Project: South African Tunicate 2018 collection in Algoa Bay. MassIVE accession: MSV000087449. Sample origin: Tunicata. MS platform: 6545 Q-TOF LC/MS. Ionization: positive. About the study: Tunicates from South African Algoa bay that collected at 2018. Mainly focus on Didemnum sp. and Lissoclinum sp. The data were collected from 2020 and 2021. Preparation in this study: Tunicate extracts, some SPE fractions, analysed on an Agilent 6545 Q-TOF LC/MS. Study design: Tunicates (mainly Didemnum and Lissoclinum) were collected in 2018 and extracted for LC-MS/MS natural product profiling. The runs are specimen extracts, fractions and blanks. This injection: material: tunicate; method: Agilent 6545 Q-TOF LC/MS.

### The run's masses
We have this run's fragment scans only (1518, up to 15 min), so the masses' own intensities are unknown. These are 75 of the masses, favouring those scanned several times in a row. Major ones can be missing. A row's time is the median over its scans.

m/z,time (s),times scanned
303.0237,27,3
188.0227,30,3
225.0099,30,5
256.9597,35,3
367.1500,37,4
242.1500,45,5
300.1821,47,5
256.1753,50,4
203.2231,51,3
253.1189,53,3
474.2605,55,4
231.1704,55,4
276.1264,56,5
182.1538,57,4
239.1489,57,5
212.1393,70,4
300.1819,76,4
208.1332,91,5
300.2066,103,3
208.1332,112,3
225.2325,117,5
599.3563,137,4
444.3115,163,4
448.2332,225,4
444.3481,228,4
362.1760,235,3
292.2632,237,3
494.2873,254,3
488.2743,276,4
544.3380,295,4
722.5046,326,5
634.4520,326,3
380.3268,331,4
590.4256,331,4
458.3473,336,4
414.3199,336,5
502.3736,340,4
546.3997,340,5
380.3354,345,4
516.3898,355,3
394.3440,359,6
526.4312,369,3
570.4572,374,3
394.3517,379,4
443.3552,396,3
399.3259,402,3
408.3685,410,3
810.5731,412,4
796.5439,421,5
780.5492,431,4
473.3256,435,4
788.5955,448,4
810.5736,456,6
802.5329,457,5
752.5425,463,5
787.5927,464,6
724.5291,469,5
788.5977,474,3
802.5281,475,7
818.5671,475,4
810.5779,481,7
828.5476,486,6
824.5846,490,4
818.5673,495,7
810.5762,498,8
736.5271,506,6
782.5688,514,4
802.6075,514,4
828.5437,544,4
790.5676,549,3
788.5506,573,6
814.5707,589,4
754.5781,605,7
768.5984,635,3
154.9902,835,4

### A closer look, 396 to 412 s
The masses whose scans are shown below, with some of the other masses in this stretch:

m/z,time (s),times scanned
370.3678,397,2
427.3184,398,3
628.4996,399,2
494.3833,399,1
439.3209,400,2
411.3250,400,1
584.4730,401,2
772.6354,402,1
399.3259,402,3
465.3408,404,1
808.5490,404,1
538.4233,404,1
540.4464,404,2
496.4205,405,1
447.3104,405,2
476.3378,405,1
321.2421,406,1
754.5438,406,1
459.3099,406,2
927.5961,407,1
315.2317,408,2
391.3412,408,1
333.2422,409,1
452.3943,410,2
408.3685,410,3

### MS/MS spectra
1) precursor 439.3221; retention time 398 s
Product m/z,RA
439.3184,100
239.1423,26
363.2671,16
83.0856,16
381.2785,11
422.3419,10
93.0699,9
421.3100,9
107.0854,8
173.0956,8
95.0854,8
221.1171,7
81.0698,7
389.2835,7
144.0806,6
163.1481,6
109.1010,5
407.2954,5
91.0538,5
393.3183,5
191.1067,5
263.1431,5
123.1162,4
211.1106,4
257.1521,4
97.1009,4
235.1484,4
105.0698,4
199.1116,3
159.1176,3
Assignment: Ion formula probably C29H43O3+. A better scan would help confirm this. Confidence 0.78.
Annotated peaks:
  81.0698 C6H9+
  83.0856 C6H11+
  91.0538 C7H7+
  93.0699 C7H9+
  95.0854 C7H11+
  97.1009 C7H13+
  105.0698 C8H9+
  107.0854 C8H11+
  109.1010 C8H13+
  123.1162 C9H15+
  159.1176 C12H15+
  163.1481 C12H19+
  173.0956 C12H13O+
  191.1067 C12H15O2+
  199.1116 C14H15O+
  211.1106 C15H15O+
  221.1171 C13H17O3+
  235.1484 C18H19+
  239.1423 C17H19O+
  257.1521 C17H21O2+
  363.2671 C26H35O+ (C3H8O2 lost)
  381.2785 C26H37O2+ (C3H6O lost)
  389.2835 C28H37O+
  407.2954 C28H39O2+ (CH4O lost)
  421.3100 C29H41O2+ (H2O lost)
  439.3184 precursor

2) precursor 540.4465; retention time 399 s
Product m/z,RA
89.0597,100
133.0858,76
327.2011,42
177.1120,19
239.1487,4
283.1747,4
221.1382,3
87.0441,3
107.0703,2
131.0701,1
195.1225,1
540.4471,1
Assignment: Tentatively CCCCCCCCCCCCCCOCCOCCOCCOCCOCCOCCOCCO or a related isomer (C28H58O8, [M+NH4]+). Confidence 0.61. Class: Organooxygen compounds.
Annotated peaks:
  239.1487 C10H23O6+
  327.2011 C14H31O8+
  540.4471 precursor

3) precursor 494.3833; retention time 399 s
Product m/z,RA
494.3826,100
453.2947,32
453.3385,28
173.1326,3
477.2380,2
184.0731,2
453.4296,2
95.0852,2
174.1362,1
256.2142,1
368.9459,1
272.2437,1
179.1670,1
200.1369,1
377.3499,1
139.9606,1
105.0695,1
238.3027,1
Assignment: Low-mass fragments fit 173.1326 C13H17+, 95.0852 C7H11+. No confident formula. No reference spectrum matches.

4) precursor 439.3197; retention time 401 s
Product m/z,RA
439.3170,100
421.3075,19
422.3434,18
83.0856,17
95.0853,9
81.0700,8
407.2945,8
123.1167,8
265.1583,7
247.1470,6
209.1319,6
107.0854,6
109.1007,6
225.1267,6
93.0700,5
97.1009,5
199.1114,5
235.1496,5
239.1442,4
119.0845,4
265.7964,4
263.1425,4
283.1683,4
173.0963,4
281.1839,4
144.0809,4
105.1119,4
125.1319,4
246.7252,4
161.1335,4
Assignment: Mass differences fit H2O to 421.3075, CH4O to 407.2945. Low-mass fragments fit 144.0809 C10H10N+, 125.1319 C9H17+, 123.1167 C9H15+, 109.1007 C8H13+, 107.0854 C8H11+, 97.1009 C7H13+, 95.0853 C7H11+, 93.0700 C7H9+, 83.0856 C6H11+, 81.0700 C6H9+. No confident formula. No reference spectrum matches.

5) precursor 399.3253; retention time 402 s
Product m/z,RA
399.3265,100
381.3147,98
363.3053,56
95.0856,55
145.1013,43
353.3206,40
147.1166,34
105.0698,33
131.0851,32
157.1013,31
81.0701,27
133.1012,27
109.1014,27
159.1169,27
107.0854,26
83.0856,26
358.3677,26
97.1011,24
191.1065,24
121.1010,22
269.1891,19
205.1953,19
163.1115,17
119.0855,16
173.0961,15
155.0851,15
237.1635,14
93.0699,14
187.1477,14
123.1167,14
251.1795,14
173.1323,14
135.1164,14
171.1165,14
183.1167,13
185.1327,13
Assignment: Ion formula C27H43O2+; adduct and structure open. Confidence 0.98. Class: Steroids and steroid derivatives.
Annotated peaks:
  81.0701 C6H9+
  83.0856 C6H11+
  93.0699 C7H9+
  95.0856 C7H11+
  97.1011 C7H13+
  105.0698 C8H9+
  107.0854 C8H11+
  109.1014 C8H13+
  119.0855 C9H11+
  121.1010 C9H13+
  123.1167 C9H15+
  131.0851 C10H11+
  133.1012 C10H13+
  135.1164 C10H15+
  145.1013 C11H13+
  147.1166 C11H15+
  155.0851 C12H11+
  157.1013 C12H13+
  159.1169 C12H15+
  163.1115 C11H15O+
  171.1165 C13H15+
  173.0961 C12H13O+
  173.1323 C13H17+
  183.1167 C14H15+
  185.1327 C14H17+
  187.1477 C14H19+
  191.1065 C12H15O2+
  205.1953 C15H25+
  269.1891 C19H25O+
  353.3206 C26H41+ (CH2O2 lost)
  363.3053 C27H39+ (2 H2O lost)
  381.3147 C27H41O+ (H2O lost)
  399.3265 precursor

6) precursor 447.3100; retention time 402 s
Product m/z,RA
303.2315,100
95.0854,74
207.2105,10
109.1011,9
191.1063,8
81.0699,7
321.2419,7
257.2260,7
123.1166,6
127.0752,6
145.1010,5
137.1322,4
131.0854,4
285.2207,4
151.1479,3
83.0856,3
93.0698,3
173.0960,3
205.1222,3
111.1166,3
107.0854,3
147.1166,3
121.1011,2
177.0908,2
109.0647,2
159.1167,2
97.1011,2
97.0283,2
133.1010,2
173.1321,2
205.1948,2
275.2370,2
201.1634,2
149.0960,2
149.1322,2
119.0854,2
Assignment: Ion formula C27H43O5+; adduct and structure open. Confidence 0.96.
Chance of each structure for C27H42O5 [M+H]+:
  CC(C)CCCC(C)C1CCC2C(=CC(=O)OC3(C)CCC(O)CC3=O)C(=O)CCC21C 0.19
  not listed 0.81
Annotated peaks:
  81.0699 C6H9+
  95.0854 C7H11+
  109.1011 C8H13+
  123.1166 C9H15+
  127.0752 C7H11O2+
  131.0854 C10H11+
  137.1322 C10H17+
  145.1010 C11H13+
  191.1063 C12H15O2+
  207.2105 C15H27+
  257.2260 C19H29+
  303.2315 C20H31O2+
  321.2419 C20H33O3+

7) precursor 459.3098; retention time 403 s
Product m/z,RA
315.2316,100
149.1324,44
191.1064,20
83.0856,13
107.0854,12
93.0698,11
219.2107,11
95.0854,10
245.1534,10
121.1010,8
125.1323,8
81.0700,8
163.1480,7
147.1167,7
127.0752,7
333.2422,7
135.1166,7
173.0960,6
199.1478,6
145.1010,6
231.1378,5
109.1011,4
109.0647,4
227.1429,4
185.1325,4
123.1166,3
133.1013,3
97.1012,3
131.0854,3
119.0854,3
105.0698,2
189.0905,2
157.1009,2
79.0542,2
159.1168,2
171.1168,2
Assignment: Tentatively Chaxine B, CC(C)C(C)C=CC(C)C1CCC2C(=CC(=O)OC3(C)CCC(O)CC3=O)C(=O)CCC21C or a related isomer (C28H42O5, [M+H]+). Confidence 0.50. Class: Prenol lipids.
Chance of each structure for C28H42O5 [M+H]+:
  Chaxine B, CC(C)C(C)C=CC(C)C1CCC2C(=CC(=O)OC3(C)CCC(O)CC3=O)C(=O)CCC21C 0.41
  CC(C)C(C)C=CC(C)C1CCC2C(=CC(=O)OC3CCC(C)(O)C(=O)C3)C(=O)CCC21C 0.16
  not listed 0.43
Annotated peaks:
  81.0700 C6H9+
  83.0856 C6H11+
  93.0698 C7H9+
  95.0854 C7H11+
  107.0854 C8H11+
  109.1011 C8H13+
  121.1010 C9H13+
  125.1323 C9H17+
  127.0752 C7H11O2+
  135.1166 C10H15+
  145.1010 C11H13+
  147.1167 C11H15+
  149.1324 C11H17+
  163.1480 C12H19+
  173.0960 C12H13O+
  191.1064 C12H15O2+
  199.1478 C15H19+
  219.2107 C16H27+
  231.1378 C15H19O2+
  245.1534 C16H21O2+
  315.2316 C21H31O2+
  333.2422 C21H33O3+

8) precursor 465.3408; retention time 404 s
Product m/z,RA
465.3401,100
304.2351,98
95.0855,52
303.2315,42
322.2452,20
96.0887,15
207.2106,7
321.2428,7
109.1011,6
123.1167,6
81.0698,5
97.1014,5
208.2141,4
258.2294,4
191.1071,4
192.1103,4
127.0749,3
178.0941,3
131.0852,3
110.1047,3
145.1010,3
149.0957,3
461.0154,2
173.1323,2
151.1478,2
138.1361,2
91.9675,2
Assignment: Low-mass fragments fit 123.1167 C9H15+, 109.1011 C8H13+, 95.0855 C7H11+, 81.0698 C6H9+. No confident formula. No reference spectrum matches.

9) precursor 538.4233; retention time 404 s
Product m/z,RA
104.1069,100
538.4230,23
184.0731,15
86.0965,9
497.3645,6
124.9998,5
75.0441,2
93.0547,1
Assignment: C28H61NO6P+; most likely C28H60NO6P as [M+H]+. No structure assigned. Confidence 0.87. Class: Glycerophospholipids.
Annotated peaks:
  86.0965 C5H12N+
  104.1069 C5H14NO+
  124.9998 C2H6O4P+
  184.0731 C5H15NO4P+
  538.4230 precursor

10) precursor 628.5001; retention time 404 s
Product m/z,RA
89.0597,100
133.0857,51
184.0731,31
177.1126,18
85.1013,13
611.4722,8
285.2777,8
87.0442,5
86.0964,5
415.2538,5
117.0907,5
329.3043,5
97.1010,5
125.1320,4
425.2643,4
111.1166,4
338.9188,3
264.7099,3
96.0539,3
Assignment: Low-mass fragments fit 133.0857 C6H13O3+, 89.0597 C4H9O2+, 87.0442 C4H7O2+, 86.0964 C5H12N+, 85.1013 C6H13+. No confident formula. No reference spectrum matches.

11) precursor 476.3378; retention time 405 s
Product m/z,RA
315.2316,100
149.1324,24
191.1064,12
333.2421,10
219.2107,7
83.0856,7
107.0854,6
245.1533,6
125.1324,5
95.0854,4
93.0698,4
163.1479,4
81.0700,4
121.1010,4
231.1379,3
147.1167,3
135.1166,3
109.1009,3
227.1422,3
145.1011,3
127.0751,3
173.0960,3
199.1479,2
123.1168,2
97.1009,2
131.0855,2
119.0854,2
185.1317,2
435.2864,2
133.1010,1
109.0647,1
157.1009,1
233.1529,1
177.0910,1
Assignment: Elutes with scan 7, and the two masses fit one molecule, C28H42O5, as [M+H]+ there and [M+NH4]+ here. Tentatively Chaxine B, CC(C)C(C)C=CC(C)C1CCC2C(=CC(=O)OC3(C)CCC(O)CC3=O)C(=O)CCC21C or a related isomer (C28H42O5, [M+NH4]+). Confidence 0.52. Class: Prenol lipids.
Chance of each structure for C28H42O5 [M+NH4]+:
  Chaxine B, CC(C)C(C)C=CC(C)C1CCC2C(=CC(=O)OC3(C)CCC(O)CC3=O)C(=O)CCC21C 0.41
  CC(C)C(C)C=CC(C)C1CCC2C(=CC(=O)OC3CCC(C)(O)C(=O)C3)C(=O)CCC21C 0.06
  not listed 0.53
Annotated peaks:
  83.0856 C6H11+
  93.0698 C7H9+
  95.0854 C7H11+
  107.0854 C8H11+
  125.1324 C9H17+
  149.1324 C11H17+
  191.1064 C12H15O2+
  219.2107 C16H27+
  245.1533 C16H21O2+
  315.2316 C21H31O2+
  333.2421 C21H33O3+

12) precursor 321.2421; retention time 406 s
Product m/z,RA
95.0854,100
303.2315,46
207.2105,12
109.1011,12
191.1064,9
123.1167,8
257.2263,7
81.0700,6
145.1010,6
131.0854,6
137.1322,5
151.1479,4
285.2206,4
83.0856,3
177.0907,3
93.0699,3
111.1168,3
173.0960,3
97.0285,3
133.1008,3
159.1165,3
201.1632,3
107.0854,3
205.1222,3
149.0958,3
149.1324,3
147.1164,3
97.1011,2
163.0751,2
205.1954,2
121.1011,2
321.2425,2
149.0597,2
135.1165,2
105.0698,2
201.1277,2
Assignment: C20H33O3+; most likely C20H32O3 as [M+H]+. No structure assigned. Confidence 0.84.
Annotated peaks:
  81.0700 C6H9+
  95.0854 C7H11+
  109.1011 C8H13+
  123.1167 C9H15+
  131.0854 C10H11+
  137.1322 C10H17+
  145.1010 C11H13+
  191.1064 C12H15O2+
  207.2105 C15H27+
  257.2263 C19H29+ (CH2O2 + H2O lost)
  303.2315 C20H31O2+ (H2O lost)
  321.2425 precursor

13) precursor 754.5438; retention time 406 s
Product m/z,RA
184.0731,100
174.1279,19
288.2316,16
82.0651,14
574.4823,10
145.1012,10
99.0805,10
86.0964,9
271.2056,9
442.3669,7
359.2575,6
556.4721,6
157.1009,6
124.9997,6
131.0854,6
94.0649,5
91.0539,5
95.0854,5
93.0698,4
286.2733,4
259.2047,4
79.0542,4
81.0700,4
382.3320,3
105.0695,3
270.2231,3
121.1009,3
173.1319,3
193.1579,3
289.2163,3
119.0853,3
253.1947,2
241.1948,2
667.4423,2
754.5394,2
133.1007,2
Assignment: Mass differences fit C6H12O6 to 574.4823. Low-mass fragments fit 174.1279 C12H16N+, 157.1009 C12H13+, 145.1012 C11H13+, 131.0854 C10H11+, 99.0805 C6H11O+, 94.0649 C6H8N+, 86.0964 C5H12N+, 82.0651 C5H8N+. Tentative formulas, best first: C40H77NNaO10+ 0.23. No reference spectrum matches.

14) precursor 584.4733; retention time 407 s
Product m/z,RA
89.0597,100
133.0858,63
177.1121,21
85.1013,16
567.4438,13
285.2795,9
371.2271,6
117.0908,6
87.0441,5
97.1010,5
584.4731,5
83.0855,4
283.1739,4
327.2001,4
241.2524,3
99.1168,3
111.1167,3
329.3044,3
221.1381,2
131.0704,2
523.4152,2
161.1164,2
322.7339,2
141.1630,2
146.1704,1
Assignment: Tentatively CCCCCCCCCCCCCCOCCOCCOCCOCCOCCOCCOCCOCCO or a related isomer (C30H62O9, [M+NH4]+). Confidence 0.65. Class: Organooxygen compounds.
Annotated peaks:
  85.1013 C6H13+
  87.0441 C4H7O2+
  89.0597 C4H9O2+
  97.1010 C7H13+
  117.0908 C6H13O2+
  133.0858 C6H13O3+
  177.1121 C8H17O4+
  285.2795 C18H37O2+
  371.2271 C16H35O9+
  567.4438 C30H63O9+ (NH3 lost)
  584.4731 precursor

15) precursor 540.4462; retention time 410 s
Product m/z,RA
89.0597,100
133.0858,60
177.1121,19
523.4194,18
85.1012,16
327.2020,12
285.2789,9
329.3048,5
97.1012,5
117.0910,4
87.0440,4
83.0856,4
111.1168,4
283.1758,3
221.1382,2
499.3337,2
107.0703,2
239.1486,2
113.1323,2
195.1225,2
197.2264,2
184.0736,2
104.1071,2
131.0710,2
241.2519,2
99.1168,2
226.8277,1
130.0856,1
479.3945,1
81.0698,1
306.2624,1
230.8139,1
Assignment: Tentatively CCCCCCCCCCCCCCOCCOCCOCCOCCOCCOCCOCCO or a related isomer (C28H58O8, [M+NH4]+). Confidence 0.52. Class: Organooxygen compounds.
Annotated peaks:
  83.0856 C6H11+
  85.1012 C6H13+
  87.0440 C4H7O2+
  97.1012 C7H13+
  117.0910 C6H13O2+
  285.2789 C18H37O2+
  327.2020 C14H31O8+
  523.4194 C28H59O8+ (NH3 lost)

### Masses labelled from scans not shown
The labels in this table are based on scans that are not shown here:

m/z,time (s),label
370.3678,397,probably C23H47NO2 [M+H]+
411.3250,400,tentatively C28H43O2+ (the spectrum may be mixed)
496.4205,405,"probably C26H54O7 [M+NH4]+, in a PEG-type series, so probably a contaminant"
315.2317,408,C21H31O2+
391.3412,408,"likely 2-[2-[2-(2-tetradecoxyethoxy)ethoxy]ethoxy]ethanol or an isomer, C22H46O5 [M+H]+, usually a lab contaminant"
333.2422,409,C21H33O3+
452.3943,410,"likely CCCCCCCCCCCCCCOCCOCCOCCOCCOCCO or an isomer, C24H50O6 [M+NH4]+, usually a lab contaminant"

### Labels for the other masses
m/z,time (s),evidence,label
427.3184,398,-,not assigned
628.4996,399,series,"likely a PEG-type polymer or detergent, in a series 44.026 Da apart in neutral mass"
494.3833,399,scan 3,not assigned
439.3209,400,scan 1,tentatively C29H43O3+
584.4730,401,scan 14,"tentatively CCCCCCCCCCCCCCOCCOCCOCCOCCOCCOCCOCCOCCO or an isomer, C30H62O9 [M+NH4]+, usually a lab contaminant"
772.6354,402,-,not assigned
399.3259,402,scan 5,C27H43O2+
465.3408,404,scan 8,not assigned
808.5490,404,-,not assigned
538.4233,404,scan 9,probably C28H60NO6P [M+H]+
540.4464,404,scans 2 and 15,"tentatively CCCCCCCCCCCCCCOCCOCCOCCOCCOCCOCCOCCO or an isomer, C28H58O8 [M+NH4]+, usually a lab contaminant"
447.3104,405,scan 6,C27H43O5+
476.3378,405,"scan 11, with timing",probably [M+NH4]+ of the molecule that gives 459.3099 (tentatively Chaxine B or an isomer)
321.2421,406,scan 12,probably C20H32O3 [M+H]+
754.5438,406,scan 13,not assigned
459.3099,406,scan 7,"tentatively Chaxine B or an isomer, C28H42O5 [M+H]+"
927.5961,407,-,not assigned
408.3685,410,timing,"probably [M+NH4]+ of the molecule that gives 391.3412 (C22H46O5), usually a lab contaminant"

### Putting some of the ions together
- At 406 s, 2 masses probably come from one molecule, tentatively Chaxine B or an isomer (C28H42O5): 459.3099 [M+H]+ and 476.3378 [M+NH4]+.
- At 408 s, 2 masses probably come from one molecule, likely 2-[2-[2-(2-tetradecoxyethoxy)ethoxy]ethoxy]ethanol or an isomer (C22H46O5), usually a lab contaminant: 391.3412 [M+H]+ and 408.3685 [M+NH4]+.